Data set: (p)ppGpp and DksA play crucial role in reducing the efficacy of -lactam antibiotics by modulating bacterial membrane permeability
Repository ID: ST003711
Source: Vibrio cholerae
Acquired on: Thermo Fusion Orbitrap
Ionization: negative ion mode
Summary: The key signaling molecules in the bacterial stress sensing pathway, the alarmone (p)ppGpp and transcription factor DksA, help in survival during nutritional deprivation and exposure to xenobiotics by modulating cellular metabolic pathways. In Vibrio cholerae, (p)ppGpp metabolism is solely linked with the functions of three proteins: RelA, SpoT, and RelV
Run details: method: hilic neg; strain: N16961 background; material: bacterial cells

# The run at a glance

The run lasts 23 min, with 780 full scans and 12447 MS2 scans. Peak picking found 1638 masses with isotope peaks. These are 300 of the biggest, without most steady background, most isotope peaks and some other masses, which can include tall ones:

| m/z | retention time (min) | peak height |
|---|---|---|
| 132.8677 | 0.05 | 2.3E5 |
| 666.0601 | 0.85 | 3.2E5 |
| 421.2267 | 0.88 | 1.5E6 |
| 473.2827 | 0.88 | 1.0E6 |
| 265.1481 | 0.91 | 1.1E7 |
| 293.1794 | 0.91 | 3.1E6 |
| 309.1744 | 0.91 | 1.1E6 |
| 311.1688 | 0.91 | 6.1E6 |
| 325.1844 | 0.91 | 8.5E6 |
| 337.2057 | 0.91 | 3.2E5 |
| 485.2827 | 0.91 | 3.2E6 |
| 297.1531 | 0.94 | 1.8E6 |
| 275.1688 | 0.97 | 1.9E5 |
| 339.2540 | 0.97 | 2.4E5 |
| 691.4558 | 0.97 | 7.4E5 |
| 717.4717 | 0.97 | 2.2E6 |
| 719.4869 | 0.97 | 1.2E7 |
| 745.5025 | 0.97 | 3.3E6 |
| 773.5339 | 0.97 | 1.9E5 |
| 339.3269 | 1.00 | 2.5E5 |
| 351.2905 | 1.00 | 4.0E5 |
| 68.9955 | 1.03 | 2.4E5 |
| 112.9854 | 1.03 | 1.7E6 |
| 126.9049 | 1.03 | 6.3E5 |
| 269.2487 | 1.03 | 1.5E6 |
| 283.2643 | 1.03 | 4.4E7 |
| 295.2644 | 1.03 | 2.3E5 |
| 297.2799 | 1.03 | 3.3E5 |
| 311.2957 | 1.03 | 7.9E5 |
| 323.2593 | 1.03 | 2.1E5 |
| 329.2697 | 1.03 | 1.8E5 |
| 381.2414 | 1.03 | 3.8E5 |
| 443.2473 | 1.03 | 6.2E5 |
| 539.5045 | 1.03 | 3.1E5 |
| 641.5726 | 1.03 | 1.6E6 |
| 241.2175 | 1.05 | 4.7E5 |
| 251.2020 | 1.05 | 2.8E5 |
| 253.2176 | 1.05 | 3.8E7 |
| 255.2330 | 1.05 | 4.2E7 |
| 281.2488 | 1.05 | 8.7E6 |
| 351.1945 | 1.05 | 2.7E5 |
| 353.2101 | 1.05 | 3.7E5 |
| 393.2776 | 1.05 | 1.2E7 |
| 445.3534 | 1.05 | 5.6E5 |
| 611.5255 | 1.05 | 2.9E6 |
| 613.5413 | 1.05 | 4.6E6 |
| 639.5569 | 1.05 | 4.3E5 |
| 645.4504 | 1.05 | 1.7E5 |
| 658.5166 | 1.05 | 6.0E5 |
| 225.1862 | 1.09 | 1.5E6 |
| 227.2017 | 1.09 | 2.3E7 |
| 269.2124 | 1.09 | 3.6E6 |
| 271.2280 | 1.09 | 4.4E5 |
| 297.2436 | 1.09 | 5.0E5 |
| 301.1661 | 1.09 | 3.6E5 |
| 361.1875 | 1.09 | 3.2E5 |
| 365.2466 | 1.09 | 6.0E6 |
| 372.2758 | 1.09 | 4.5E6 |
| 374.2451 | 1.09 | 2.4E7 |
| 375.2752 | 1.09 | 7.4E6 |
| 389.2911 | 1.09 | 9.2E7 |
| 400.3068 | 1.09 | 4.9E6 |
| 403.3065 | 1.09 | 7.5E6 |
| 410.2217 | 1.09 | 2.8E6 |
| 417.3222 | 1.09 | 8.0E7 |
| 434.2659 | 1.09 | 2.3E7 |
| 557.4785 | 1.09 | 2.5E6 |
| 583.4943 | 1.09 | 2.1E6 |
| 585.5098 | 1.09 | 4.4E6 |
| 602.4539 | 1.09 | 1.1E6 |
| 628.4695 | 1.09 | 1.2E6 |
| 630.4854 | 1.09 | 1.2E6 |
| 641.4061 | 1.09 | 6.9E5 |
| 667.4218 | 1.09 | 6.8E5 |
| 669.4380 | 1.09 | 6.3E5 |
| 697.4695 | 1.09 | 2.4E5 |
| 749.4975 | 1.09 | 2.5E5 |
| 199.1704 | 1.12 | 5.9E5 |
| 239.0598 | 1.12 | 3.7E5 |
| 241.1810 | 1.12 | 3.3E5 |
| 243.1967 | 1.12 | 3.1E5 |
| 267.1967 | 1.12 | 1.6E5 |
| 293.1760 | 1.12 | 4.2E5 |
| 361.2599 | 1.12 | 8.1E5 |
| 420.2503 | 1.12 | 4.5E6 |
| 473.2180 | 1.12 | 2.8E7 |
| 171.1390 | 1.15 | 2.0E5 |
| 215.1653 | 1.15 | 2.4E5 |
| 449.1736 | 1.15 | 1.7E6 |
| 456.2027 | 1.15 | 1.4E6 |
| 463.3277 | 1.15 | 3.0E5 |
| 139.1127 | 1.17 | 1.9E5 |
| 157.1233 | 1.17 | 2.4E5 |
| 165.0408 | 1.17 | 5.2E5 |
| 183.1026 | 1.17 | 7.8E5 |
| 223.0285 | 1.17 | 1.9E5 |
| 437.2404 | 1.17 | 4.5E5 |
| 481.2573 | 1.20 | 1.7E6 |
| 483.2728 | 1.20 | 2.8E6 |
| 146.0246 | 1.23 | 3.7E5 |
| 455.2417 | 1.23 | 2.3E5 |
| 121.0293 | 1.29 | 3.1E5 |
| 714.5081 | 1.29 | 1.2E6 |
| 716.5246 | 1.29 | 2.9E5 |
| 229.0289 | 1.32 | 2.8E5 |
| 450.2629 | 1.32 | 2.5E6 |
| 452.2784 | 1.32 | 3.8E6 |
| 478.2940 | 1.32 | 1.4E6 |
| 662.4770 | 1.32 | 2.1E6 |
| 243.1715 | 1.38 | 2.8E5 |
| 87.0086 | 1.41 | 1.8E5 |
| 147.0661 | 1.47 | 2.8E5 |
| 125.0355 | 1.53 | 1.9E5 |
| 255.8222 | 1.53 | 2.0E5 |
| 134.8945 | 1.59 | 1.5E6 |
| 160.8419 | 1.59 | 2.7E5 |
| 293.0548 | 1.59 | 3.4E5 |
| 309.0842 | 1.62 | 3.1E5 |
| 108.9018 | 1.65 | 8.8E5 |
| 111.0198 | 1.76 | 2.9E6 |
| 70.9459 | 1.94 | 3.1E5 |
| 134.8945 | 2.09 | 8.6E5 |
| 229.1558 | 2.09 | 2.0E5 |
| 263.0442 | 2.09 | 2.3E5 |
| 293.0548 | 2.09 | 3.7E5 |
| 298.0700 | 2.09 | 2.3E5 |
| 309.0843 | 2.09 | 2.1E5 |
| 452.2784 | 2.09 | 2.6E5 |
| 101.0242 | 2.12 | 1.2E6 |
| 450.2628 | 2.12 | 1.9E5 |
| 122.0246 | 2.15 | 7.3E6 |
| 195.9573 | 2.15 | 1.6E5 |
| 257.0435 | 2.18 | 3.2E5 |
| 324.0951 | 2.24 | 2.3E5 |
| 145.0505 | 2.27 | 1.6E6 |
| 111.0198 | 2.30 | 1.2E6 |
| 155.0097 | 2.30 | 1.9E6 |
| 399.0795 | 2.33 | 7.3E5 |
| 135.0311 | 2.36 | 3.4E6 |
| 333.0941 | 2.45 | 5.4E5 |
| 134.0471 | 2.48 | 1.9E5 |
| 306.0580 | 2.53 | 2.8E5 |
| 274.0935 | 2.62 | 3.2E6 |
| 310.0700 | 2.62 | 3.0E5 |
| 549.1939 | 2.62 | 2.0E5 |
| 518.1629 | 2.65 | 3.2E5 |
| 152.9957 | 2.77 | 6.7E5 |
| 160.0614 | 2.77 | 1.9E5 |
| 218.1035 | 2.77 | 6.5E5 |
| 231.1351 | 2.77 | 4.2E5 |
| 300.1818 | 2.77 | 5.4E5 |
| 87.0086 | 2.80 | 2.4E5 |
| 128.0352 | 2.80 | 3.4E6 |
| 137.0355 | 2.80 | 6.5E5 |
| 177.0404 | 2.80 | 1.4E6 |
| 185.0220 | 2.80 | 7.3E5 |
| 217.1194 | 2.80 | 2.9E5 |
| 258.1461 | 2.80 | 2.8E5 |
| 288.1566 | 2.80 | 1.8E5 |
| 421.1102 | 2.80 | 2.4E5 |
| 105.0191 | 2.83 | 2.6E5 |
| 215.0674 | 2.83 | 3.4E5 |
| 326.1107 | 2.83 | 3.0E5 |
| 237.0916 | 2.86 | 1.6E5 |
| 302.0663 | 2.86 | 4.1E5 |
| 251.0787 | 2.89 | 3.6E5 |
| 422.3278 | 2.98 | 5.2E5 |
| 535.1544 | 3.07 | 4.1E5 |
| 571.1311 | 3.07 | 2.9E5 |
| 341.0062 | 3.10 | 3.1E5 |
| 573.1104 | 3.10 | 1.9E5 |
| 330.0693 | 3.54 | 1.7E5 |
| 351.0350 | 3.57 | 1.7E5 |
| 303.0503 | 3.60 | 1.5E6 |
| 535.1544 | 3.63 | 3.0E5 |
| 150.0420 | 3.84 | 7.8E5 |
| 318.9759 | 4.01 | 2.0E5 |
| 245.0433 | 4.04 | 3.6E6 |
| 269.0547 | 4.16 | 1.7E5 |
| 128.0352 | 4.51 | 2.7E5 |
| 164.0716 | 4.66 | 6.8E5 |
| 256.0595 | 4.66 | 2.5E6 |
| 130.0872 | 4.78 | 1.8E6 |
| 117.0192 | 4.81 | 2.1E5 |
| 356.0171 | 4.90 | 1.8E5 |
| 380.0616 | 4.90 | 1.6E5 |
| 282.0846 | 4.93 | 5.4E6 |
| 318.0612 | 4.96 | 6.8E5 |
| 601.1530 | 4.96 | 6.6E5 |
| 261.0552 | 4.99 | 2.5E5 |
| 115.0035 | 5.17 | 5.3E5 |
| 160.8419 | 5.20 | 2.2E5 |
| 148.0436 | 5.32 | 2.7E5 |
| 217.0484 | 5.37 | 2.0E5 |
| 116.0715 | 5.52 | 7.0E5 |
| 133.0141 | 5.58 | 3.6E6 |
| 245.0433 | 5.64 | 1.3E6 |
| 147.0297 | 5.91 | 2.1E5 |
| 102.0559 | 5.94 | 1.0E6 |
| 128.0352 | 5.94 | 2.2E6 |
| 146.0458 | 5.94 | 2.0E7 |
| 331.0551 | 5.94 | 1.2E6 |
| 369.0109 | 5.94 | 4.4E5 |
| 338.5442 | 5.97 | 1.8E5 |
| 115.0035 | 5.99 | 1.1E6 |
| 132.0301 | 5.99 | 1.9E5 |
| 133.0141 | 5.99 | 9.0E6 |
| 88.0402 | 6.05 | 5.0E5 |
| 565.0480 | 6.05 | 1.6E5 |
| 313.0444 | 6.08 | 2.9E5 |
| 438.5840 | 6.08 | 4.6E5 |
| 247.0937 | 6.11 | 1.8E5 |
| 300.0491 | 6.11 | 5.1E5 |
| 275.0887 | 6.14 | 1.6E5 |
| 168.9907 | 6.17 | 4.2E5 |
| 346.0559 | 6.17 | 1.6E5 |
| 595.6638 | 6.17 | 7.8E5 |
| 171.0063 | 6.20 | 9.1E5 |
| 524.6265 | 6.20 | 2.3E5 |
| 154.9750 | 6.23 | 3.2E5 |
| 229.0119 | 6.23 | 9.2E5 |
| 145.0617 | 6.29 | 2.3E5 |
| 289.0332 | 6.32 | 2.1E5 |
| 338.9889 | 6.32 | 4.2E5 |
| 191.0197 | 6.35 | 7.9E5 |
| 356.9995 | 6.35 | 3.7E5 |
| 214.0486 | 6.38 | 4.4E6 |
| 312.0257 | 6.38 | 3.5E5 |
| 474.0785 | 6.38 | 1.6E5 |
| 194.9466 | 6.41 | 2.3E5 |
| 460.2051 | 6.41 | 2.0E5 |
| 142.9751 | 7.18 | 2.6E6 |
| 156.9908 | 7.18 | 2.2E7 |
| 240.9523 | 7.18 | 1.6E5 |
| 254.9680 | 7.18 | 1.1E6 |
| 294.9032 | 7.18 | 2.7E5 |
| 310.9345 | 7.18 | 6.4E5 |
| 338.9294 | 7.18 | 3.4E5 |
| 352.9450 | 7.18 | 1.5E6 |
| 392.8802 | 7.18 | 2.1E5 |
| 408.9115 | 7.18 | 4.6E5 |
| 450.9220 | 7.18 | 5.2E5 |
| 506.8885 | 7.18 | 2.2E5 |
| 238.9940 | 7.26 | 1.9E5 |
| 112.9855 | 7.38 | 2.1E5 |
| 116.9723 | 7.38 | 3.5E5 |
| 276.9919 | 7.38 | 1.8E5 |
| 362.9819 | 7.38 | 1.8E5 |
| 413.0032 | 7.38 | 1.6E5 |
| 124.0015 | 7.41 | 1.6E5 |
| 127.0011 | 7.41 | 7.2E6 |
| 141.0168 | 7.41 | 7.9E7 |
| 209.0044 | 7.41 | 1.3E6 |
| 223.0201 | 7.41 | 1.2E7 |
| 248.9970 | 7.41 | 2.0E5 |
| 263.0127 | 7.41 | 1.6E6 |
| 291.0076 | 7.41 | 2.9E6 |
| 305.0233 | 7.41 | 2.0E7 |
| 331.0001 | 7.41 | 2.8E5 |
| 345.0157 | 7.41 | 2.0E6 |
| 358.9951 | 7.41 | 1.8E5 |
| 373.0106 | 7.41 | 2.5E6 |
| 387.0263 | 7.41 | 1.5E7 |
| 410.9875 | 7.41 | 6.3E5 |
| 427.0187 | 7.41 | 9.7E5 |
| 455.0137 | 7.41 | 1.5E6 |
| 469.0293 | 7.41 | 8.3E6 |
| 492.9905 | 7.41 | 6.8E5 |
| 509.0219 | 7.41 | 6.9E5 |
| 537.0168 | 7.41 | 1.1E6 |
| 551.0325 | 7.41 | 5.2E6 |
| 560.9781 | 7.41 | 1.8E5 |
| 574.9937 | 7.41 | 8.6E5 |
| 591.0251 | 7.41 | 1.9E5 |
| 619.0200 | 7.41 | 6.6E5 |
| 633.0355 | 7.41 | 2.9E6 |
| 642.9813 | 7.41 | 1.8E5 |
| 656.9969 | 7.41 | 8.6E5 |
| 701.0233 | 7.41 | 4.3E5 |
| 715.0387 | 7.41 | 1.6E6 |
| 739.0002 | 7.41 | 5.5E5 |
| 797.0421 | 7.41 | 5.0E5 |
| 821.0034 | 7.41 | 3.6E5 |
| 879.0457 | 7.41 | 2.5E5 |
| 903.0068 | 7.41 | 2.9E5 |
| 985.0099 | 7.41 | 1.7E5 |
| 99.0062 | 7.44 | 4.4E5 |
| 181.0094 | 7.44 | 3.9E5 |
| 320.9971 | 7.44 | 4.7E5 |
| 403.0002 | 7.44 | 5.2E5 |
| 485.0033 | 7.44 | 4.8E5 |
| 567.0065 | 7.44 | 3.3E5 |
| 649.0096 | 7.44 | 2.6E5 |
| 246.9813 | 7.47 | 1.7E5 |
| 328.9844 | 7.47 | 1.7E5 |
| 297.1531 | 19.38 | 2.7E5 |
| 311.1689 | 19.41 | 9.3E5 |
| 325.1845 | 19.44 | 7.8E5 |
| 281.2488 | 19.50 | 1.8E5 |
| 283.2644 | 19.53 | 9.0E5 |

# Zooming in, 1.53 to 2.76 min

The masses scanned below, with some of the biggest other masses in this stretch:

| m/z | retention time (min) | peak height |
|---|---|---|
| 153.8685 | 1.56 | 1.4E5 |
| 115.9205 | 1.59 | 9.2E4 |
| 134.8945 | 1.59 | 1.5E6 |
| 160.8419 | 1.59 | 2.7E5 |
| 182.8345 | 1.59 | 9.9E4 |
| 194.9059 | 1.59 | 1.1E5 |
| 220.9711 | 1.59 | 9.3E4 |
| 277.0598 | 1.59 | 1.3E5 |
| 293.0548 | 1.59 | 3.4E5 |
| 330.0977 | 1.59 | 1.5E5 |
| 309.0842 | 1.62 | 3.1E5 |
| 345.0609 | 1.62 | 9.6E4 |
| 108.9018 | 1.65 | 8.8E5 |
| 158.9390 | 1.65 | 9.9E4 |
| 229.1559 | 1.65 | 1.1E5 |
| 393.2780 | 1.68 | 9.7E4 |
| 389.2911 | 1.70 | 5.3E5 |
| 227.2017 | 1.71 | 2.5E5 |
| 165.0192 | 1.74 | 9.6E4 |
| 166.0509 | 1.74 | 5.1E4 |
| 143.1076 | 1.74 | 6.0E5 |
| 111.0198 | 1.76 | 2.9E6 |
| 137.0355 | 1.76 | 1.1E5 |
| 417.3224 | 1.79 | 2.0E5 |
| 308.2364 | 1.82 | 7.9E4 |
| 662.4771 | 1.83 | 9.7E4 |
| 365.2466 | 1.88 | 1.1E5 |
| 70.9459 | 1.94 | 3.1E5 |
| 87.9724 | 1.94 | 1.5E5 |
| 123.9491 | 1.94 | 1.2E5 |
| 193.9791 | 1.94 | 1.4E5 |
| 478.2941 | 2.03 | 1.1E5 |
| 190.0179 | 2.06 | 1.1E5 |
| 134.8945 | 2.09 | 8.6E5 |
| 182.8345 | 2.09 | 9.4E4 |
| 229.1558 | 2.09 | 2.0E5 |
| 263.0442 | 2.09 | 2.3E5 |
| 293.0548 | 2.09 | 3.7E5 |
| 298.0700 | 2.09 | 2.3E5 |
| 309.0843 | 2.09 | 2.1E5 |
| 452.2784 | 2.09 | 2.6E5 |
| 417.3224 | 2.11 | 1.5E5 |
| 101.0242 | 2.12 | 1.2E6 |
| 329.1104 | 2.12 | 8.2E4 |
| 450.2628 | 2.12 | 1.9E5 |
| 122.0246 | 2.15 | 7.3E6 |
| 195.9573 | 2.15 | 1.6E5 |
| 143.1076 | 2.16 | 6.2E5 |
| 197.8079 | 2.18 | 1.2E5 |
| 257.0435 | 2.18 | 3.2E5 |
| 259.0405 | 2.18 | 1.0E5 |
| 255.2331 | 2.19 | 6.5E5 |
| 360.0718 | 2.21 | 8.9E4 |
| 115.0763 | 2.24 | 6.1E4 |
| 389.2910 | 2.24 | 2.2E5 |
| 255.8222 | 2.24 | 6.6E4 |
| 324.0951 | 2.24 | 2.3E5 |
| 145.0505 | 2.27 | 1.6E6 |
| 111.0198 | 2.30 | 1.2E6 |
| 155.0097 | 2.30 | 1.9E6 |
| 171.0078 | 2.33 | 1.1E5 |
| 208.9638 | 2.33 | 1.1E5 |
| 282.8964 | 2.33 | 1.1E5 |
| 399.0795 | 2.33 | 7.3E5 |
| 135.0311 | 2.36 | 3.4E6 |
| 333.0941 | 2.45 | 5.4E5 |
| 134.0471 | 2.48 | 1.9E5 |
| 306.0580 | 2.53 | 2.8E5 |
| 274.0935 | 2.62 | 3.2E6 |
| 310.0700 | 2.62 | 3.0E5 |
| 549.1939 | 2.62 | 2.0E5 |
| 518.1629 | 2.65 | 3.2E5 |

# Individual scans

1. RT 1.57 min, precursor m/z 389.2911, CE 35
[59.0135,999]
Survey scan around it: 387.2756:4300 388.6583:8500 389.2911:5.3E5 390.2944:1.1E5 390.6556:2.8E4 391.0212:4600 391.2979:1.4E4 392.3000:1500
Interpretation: Tentative composition C21H41O6-.
Annotated peaks: 59.0135 C2H3O2-

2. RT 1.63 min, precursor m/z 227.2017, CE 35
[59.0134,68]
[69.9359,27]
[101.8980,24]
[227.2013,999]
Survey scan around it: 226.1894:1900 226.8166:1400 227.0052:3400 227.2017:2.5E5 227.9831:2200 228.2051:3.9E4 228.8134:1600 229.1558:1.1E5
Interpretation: The ion is C14H27O2-. May be an in-source fragment.
Annotated peaks: 59.0134 C2H3O2- loss of C12H24; 227.2013 C14H27O2- precursor

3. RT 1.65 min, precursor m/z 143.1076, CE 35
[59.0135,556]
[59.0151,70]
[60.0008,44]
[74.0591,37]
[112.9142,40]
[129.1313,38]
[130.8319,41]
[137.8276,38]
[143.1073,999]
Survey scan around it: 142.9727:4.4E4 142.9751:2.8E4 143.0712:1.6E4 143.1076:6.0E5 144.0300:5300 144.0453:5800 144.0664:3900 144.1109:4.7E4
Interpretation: Ion C8H15O2-, likely [M-H]- of C8H16O2; structure open.
Structure candidates for C8H16O2 [M-H]-, most likely first: Hexyl acetate, CCCCCCOC(C)=O: 15%; none of these: 85%
Annotated peaks: 59.0135 C2H3O2- loss of C6H12; 143.1073 C8H15O2- precursor

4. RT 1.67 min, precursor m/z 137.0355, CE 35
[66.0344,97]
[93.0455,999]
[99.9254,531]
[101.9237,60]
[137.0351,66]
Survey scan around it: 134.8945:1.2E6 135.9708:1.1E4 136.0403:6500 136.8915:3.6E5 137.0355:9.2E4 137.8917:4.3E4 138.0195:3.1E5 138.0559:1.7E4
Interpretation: Ion C6H5N2O2-, likely [M-H]- of C6H6N2O2; structure open. A better scan would help confirm this. The spectrum may be mixed.
Structure candidates for C6H6N2O2 [M-H]-, most likely first: Urocanic acid, O=C(O)C=Cc1cnc[nH]1: 10%; 2-aminonicotinic acid, Nc1ncccc1C(=O)O: 8%; none of these: 82%
Annotated peaks: 66.0344 C4H4N- loss of C2HNO2; 93.0455 C5H5N2- loss of CO2; 137.0351 C6H5N2O2- precursor

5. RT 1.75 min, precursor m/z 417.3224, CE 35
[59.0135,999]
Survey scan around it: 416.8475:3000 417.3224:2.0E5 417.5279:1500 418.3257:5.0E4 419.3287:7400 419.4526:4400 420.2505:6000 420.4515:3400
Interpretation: The ion is C23H45O6-.
Annotated peaks: 59.0135 C2H3O2-

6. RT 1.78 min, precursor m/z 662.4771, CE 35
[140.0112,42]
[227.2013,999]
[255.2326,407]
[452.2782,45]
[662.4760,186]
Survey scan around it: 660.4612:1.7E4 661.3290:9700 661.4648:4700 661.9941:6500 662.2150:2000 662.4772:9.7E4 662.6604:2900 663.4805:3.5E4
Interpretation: Level 3: PE 14:0_16:0 | C35H70NO8P | [M-H]-.
Annotated peaks: 140.0112 C2H7NO4P-; 227.2013 C14H27O2-; 255.2326 C16H31O2-; 662.4760 C35H69NO8P- precursor

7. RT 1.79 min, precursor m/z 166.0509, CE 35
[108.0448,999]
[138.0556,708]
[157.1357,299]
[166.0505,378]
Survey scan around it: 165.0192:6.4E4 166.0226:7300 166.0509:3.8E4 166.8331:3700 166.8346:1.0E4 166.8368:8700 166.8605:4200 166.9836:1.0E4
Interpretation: Ion C8H8NO3-, likely [M-H]- of C8H9NO3; structure open.
Structure candidates for C8H9NO3 [M-H]-, most likely first: Pyridoxal, Cc1ncc(CO)c(C=O)c1O: 32%; Isopyridoxal, Cc1ncc(C=O)c(CO)c1O: 5%; none of these: 63%
Annotated peaks: 108.0448 C6H6NO- loss of C2H2O2; 138.0556 C7H8NO2- loss of CO; 166.0505 C8H8NO3- precursor

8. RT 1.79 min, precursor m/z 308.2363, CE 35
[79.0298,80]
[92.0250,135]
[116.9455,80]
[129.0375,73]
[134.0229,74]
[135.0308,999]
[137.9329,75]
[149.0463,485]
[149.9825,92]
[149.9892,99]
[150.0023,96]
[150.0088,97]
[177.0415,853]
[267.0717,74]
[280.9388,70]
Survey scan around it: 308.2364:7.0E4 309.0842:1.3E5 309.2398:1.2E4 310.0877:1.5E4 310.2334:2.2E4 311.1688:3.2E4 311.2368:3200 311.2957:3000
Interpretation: Unknown.

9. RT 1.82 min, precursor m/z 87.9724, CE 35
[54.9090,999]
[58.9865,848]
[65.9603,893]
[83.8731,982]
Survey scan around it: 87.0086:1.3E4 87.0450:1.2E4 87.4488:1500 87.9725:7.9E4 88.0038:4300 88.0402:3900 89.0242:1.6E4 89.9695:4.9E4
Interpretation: Reads as inorganic or metal-containing ion.

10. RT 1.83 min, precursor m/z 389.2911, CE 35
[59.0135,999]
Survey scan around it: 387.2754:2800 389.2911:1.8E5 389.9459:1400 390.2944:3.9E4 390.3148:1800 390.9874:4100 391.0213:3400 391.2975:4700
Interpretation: The ion is C21H41O6-.
Annotated peaks: 59.0135 C2H3O2-

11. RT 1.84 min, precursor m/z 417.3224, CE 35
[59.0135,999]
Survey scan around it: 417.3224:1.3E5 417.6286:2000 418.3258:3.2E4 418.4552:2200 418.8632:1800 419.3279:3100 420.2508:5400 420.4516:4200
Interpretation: The ion is C23H45O6-.
Annotated peaks: 59.0135 C2H3O2-

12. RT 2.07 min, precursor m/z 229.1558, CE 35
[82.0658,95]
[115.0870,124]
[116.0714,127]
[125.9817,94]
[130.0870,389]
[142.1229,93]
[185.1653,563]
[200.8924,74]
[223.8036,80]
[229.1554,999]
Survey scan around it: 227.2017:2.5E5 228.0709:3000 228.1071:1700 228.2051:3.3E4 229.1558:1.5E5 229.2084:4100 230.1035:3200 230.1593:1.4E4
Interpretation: Ion C11H21N2O3-, likely [M-H]- of C11H22N2O3; structure open. Class: Carboxylic acids and derivatives.
Structure candidates for C11H22N2O3 [M-H]-, most likely first: Valylleucine, CC(C)CC(NC(=O)C(N)C(C)C)C(=O)O: 24%; ValylIsoleucine, CCC(C)C(NC(=O)C(N)C(C)C)C(=O)O: 15%; Leucylvaline, CC(C)CC(N)C(=O)NC(C(=O)O)C(C)C: 3%; none of these: 58%
Annotated peaks: 82.0658 C5H8N- loss of C6H13NO3; 115.0870 C5H11N2O- loss of C6H10O2; 116.0714 C5H10NO2- loss of C6H11NO; 130.0870 C6H12NO2- loss of C5H9NO; 142.1229 C8H16NO- loss of C3H5NO2; 185.1653 C10H21N2O- loss of CO2; 229.1554 C11H21N2O3- precursor

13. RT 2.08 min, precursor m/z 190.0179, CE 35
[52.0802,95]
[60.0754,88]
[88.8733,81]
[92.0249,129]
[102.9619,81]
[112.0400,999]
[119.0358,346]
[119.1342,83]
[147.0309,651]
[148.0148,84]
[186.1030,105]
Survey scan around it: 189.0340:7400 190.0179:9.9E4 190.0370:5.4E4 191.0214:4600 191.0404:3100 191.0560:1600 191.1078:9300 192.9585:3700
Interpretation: Ion C6H8NO4S-, likely [M-H]- of C6H9NO4S; structure open.

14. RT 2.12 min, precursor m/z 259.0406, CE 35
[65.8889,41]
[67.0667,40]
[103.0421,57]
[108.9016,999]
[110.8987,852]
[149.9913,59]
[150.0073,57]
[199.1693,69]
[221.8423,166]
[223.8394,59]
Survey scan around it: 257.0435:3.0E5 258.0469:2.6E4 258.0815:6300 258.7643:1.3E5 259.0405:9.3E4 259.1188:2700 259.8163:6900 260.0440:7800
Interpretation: Reads as inorganic or metal-containing ion. The spectrum may be mixed.

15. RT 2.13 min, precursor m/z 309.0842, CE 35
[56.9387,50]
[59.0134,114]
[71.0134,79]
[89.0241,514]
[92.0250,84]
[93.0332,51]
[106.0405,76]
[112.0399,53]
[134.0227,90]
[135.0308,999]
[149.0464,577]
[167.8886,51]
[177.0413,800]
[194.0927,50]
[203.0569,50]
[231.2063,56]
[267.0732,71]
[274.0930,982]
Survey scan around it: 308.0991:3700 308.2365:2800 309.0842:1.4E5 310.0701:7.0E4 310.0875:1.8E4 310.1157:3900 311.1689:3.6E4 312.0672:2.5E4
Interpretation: Ion C12H13N4O6-, likely [M-H]- of C12H14N4O6; structure open.
Annotated peaks: 59.0134 C2H3O2-; 71.0134 C3H3O2-; 89.0241 C3H5O3-; 92.0250 C4H2N3-; 106.0405 C5H4N3-; 112.0399 C5H6NO2- loss of C7H7N3O4; 135.0308 C5H3N4O- loss of C7H10O5; 149.0464 C6H5N4O- loss of C6H8O5; 177.0413 C7H5N4O2- loss of C5H8O4; 194.0927 C9H12N3O2- loss of C3HNO4; 203.0569 C9H7N4O2- loss of C3H6O4; 267.0732 C10H11N4O5- loss of C2H2O

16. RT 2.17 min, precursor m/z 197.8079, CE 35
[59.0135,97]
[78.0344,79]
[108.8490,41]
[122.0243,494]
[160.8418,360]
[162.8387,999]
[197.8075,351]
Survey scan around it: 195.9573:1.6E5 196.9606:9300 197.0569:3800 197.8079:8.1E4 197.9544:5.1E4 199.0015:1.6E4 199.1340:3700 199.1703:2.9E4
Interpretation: Reads as inorganic or metal-containing ion. A better scan would help confirm this.

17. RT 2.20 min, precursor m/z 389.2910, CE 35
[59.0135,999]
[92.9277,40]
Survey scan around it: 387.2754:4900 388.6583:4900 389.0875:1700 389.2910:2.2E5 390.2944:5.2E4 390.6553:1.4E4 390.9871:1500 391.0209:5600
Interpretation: Tentative composition C21H41O6-.
Annotated peaks: 59.0135 C2H3O2-

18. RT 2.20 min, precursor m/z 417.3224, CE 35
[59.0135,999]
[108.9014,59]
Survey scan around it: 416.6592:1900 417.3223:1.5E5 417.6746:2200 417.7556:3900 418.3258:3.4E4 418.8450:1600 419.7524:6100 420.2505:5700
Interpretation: The ion is C23H45O6-. A better scan would help confirm this.
Annotated peaks: 59.0135 C2H3O2-

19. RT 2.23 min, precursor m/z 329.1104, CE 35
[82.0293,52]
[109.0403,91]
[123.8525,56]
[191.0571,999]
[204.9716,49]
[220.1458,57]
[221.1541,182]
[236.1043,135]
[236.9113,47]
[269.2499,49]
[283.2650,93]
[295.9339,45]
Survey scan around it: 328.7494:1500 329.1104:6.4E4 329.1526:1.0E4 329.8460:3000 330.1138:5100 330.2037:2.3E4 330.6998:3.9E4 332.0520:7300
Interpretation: Tentative formulas, best first: C12H17N4O7- 0.50.

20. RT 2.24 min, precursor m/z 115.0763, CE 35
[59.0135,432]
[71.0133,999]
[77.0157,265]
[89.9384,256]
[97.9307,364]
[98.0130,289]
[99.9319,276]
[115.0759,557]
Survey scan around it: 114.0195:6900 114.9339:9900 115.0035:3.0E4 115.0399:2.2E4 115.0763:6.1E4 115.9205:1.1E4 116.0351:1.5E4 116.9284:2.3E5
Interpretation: Ion C6H11O2-, likely [M-H]- of C6H12O2; structure open. The spectrum may be mixed.

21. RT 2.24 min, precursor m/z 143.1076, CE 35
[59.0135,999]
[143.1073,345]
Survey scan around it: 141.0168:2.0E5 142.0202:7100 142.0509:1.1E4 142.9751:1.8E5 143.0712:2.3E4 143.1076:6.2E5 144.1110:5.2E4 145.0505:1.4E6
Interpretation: Ion C8H15O2-, likely [M-H]- of C8H16O2; structure open. A better scan would help confirm this.
Structure candidates for C8H16O2 [M-H]-, most likely first: Hexyl acetate, CCCCCCOC(C)=O: 22%; none of these: 78%
Annotated peaks: 59.0135 C2H3O2- loss of C6H12; 143.1073 C8H15O2- precursor

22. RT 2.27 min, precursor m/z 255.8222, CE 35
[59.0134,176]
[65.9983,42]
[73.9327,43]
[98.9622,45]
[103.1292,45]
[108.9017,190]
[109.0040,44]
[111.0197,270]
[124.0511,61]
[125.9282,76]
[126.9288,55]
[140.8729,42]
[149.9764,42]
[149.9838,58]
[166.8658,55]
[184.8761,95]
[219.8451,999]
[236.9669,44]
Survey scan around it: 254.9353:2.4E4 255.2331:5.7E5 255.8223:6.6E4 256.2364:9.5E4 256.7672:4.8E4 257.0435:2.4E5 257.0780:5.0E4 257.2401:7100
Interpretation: Reads as inorganic or metal-containing ion. The spectrum may be mixed.

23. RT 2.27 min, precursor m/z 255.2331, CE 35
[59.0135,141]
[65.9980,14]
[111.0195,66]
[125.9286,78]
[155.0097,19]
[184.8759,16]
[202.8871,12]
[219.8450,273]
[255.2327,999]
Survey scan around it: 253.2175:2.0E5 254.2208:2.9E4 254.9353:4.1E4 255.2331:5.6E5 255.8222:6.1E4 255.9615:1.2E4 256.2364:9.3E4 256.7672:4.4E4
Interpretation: The ion is C16H31O2-. May be an in-source fragment.

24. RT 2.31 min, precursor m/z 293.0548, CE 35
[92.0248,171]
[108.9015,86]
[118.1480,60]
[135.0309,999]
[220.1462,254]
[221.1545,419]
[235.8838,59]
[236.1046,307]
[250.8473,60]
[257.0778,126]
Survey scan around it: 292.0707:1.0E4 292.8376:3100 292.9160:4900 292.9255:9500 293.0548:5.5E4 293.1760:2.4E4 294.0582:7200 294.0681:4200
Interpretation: The ion is C10H14ClN2O6-. A better scan would help confirm this. Some main peaks are unassigned, so the spectrum may be mixed.

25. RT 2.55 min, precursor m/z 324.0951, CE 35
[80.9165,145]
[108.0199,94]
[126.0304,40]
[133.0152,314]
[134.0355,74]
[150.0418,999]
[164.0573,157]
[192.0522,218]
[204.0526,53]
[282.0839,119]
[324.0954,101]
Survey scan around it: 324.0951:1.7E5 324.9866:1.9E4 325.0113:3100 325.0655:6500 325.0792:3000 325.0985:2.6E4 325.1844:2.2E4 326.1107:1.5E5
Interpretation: Ion C12H14N5O6-, likely [M-H]- of C12H15N5O6; structure open. Class: Purine nucleosides.
Structure candidates for C12H15N5O6 [M-H]-, most likely first: CC(=O)NC1=NC(=O)C2N=CN(C3OC(CO)C(O)C3O)C2=N1: 24%; CC(=O)OCC1OC(n2cnc3c(=O)[nH]c(N)nc32)C(O)C1O: 4%; none of these: 72%
Annotated peaks: 108.0199 C4H2N3O-; 126.0304 C4H4N3O2- loss of C8H10N2O4; 134.0355 C6H4N3O- loss of C6H10N2O5; 150.0418 C5H4N5O- loss of C7H10O5; 164.0573 C6H6N5O- loss of C6H8O5; 192.0522 C7H6N5O2- loss of C5H8O4; 204.0526 C8H6N5O2- loss of C4H8O4; 282.0839 C10H12N5O5- loss of C2H2O; 324.0954 C12H14N5O6- precursor

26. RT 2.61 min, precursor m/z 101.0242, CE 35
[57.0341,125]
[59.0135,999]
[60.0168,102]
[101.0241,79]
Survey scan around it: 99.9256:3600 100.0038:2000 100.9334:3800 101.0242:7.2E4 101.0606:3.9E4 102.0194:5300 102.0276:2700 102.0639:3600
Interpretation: Ion C4H5O3-, likely [M-H]- of C4H6O3; structure open.
Structure candidates for C4H6O3 [M-H]-, most likely first: 2-hydroxy-2-butenoic acid, CC=C(O)C(=O)O: 4%; T-HCA, O=C(O)C=CCO: 4%; 3-hydroxybut-2-enoic acid, CC(O)=CC(=O)O: 3%; none of these: 89%
Annotated peaks: 57.0341 C3H5O- loss of CO2; 59.0135 C2H3O2- loss of C2H2O; 101.0241 C4H5O3- precursor

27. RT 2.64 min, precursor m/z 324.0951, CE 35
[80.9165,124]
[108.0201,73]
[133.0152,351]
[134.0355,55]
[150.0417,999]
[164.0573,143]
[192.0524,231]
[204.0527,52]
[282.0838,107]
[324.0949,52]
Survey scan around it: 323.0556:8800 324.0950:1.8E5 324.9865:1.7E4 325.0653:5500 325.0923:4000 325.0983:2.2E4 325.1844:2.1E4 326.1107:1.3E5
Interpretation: Ion C12H14N5O6-, likely [M-H]- of C12H15N5O6; structure open. Class: Purine nucleosides.
Structure candidates for C12H15N5O6 [M-H]-, most likely first: CC(=O)NC1=NC(=O)C2N=CN(C3OC(CO)C(O)C3O)C2=N1: 24%; CC(=O)OCC1OC(n2cnc3c(=O)[nH]c(N)nc32)C(O)C1O: 4%; none of these: 72%
Annotated peaks: 108.0201 C4H2N3O-; 134.0355 C6H4N3O- loss of C6H10N2O5; 150.0417 C5H4N5O- loss of C7H10O5; 164.0573 C6H6N5O- loss of C6H8O5; 192.0524 C7H6N5O2- loss of C5H8O4; 204.0527 C8H6N5O2- loss of C4H8O4; 282.0838 C10H12N5O5- loss of C2H2O; 324.0949 C12H14N5O6- precursor

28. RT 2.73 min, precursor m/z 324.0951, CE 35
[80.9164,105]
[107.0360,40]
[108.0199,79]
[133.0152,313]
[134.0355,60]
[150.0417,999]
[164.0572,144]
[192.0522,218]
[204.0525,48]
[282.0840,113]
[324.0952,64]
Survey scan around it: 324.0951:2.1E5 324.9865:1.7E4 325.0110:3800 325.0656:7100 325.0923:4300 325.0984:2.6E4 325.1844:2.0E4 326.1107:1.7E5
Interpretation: Ion C12H14N5O6-, likely [M-H]- of C12H15N5O6; structure open. Class: Purine nucleosides.
Structure candidates for C12H15N5O6 [M-H]-, most likely first: CC(=O)NC1=NC(=O)C2N=CN(C3OC(CO)C(O)C3O)C2=N1: 24%; CC(=O)OCC1OC(n2cnc3c(=O)[nH]c(N)nc32)C(O)C1O: 4%; none of these: 72%
Annotated peaks: 107.0360 C4H3N4-; 108.0199 C4H2N3O-; 134.0355 C6H4N3O- loss of C6H10N2O5; 150.0417 C5H4N5O- loss of C7H10O5; 164.0572 C6H6N5O- loss of C6H8O5; 192.0522 C7H6N5O2- loss of C5H8O4; 204.0525 C8H6N5O2- loss of C4H8O4; 282.0840 C10H12N5O5- loss of C2H2O; 324.0952 C12H14N5O6- precursor

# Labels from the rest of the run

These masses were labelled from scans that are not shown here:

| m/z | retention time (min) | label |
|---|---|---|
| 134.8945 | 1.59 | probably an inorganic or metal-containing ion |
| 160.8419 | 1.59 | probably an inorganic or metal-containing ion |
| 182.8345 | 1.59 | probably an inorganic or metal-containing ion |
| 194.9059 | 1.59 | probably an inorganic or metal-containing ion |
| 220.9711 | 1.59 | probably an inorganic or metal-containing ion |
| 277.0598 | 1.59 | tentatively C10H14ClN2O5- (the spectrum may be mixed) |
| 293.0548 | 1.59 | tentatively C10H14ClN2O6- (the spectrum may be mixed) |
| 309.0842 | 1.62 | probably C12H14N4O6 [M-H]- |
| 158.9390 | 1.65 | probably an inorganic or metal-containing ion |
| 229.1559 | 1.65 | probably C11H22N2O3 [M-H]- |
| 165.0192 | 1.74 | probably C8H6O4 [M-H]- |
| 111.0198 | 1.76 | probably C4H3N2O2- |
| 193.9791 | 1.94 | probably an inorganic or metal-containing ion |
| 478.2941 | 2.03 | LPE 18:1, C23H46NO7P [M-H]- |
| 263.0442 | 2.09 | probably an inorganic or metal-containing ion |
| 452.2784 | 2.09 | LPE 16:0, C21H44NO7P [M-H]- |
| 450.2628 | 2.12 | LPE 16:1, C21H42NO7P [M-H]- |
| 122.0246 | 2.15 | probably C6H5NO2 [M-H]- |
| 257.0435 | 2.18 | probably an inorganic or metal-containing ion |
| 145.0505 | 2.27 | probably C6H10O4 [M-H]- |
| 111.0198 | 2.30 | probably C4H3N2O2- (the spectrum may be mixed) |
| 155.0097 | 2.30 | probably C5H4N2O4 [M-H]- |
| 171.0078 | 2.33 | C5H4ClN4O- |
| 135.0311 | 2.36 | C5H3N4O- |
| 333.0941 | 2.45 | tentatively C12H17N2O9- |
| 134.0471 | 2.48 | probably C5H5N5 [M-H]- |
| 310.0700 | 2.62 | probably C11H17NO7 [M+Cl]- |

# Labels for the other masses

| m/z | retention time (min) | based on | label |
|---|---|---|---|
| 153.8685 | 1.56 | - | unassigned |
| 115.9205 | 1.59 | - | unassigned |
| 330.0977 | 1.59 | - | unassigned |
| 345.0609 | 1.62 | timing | probably [M+Cl]- of the molecule that gives 309.0842 (C12H14N4O6) |
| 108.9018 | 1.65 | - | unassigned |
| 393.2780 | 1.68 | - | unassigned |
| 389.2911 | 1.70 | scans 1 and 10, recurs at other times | tentatively C21H41O6- (perhaps background, or a peak's tail) |
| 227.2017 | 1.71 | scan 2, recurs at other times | C14H27O2- (perhaps background, or a peak's tail) |
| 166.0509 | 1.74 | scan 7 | probably C8H9NO3 [M-H]- |
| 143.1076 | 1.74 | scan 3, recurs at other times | probably C8H16O2 [M-H]- (perhaps background, or a peak's tail) |
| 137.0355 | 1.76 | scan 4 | probably C6H6N2O2 [M-H]- (the spectrum may be mixed) |
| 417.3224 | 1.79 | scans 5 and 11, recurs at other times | C23H45O6- (perhaps background, or a peak's tail) |
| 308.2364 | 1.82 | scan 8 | unassigned |
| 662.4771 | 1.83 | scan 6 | PE 14:0_16:0, C35H70NO8P [M-H]- |
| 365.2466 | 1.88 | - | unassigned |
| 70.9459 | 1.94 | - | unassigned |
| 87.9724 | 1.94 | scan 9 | probably an inorganic or metal-containing ion |
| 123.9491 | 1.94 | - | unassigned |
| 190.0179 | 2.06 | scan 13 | probably C6H9NO4S [M-H]- |
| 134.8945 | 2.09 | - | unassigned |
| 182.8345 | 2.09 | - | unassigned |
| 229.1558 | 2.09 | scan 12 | probably C11H22N2O3 [M-H]- |
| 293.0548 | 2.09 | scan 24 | probably C10H14ClN2O6- (the spectrum may be mixed) |
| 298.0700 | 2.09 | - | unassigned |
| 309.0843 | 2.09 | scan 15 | probably C12H14N4O6 [M-H]- |
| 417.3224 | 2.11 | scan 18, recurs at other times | probably C23H45O6- (perhaps background, or a peak's tail) |
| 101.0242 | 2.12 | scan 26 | probably C4H6O3 [M-H]- |
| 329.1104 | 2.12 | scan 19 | unassigned |
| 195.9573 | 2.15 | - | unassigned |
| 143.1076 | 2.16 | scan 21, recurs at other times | probably C8H16O2 [M-H]- (perhaps background, or a peak's tail) |
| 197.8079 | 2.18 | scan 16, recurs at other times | probably an inorganic or metal-containing ion (perhaps background, or a peak's tail) |
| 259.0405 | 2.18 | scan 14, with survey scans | probably an isotope peak of 257.0435 |
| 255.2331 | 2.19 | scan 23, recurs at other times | probably C16H31O2- (perhaps background, or a peak's tail) |
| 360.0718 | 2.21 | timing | probably [M+Cl]- of the molecule that gives 324.0951 (C12H15N5O6) |
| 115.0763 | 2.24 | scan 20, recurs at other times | probably C6H12O2 [M-H]- (the spectrum may be mixed) (perhaps background, or a peak's tail) |
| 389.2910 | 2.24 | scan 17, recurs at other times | tentatively C21H41O6- (perhaps background, or a peak's tail) |
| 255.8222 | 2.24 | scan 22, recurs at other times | probably an inorganic or metal-containing ion (perhaps background, or a peak's tail) |
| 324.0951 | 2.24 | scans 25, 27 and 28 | probably C12H15N5O6 [M-H]- |
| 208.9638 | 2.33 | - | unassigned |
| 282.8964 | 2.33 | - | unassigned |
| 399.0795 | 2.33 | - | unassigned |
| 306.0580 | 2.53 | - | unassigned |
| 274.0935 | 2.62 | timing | probably [M-H]- of the molecule that gives 310.0700 (C11H17NO7) |
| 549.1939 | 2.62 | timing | probably [2M-H]- of the molecule that gives 310.0700 (C11H17NO7) |
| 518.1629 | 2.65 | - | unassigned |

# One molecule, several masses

- At 1.62 min, 2 masses probably come from one molecule, C12H14N4O6: 309.0842 [M-H]- and 345.0609 [M+Cl]-.
- At 2.24 min, 2 masses probably come from one molecule, C12H15N5O6: 324.0951 [M-H]- and 360.0718 [M+Cl]-.
- At 2.62 min, 3 masses probably come from one molecule, C11H17NO7: 310.0700 [M+Cl]-, 274.0935 [M-H]- and 549.1939 [2M-H]-.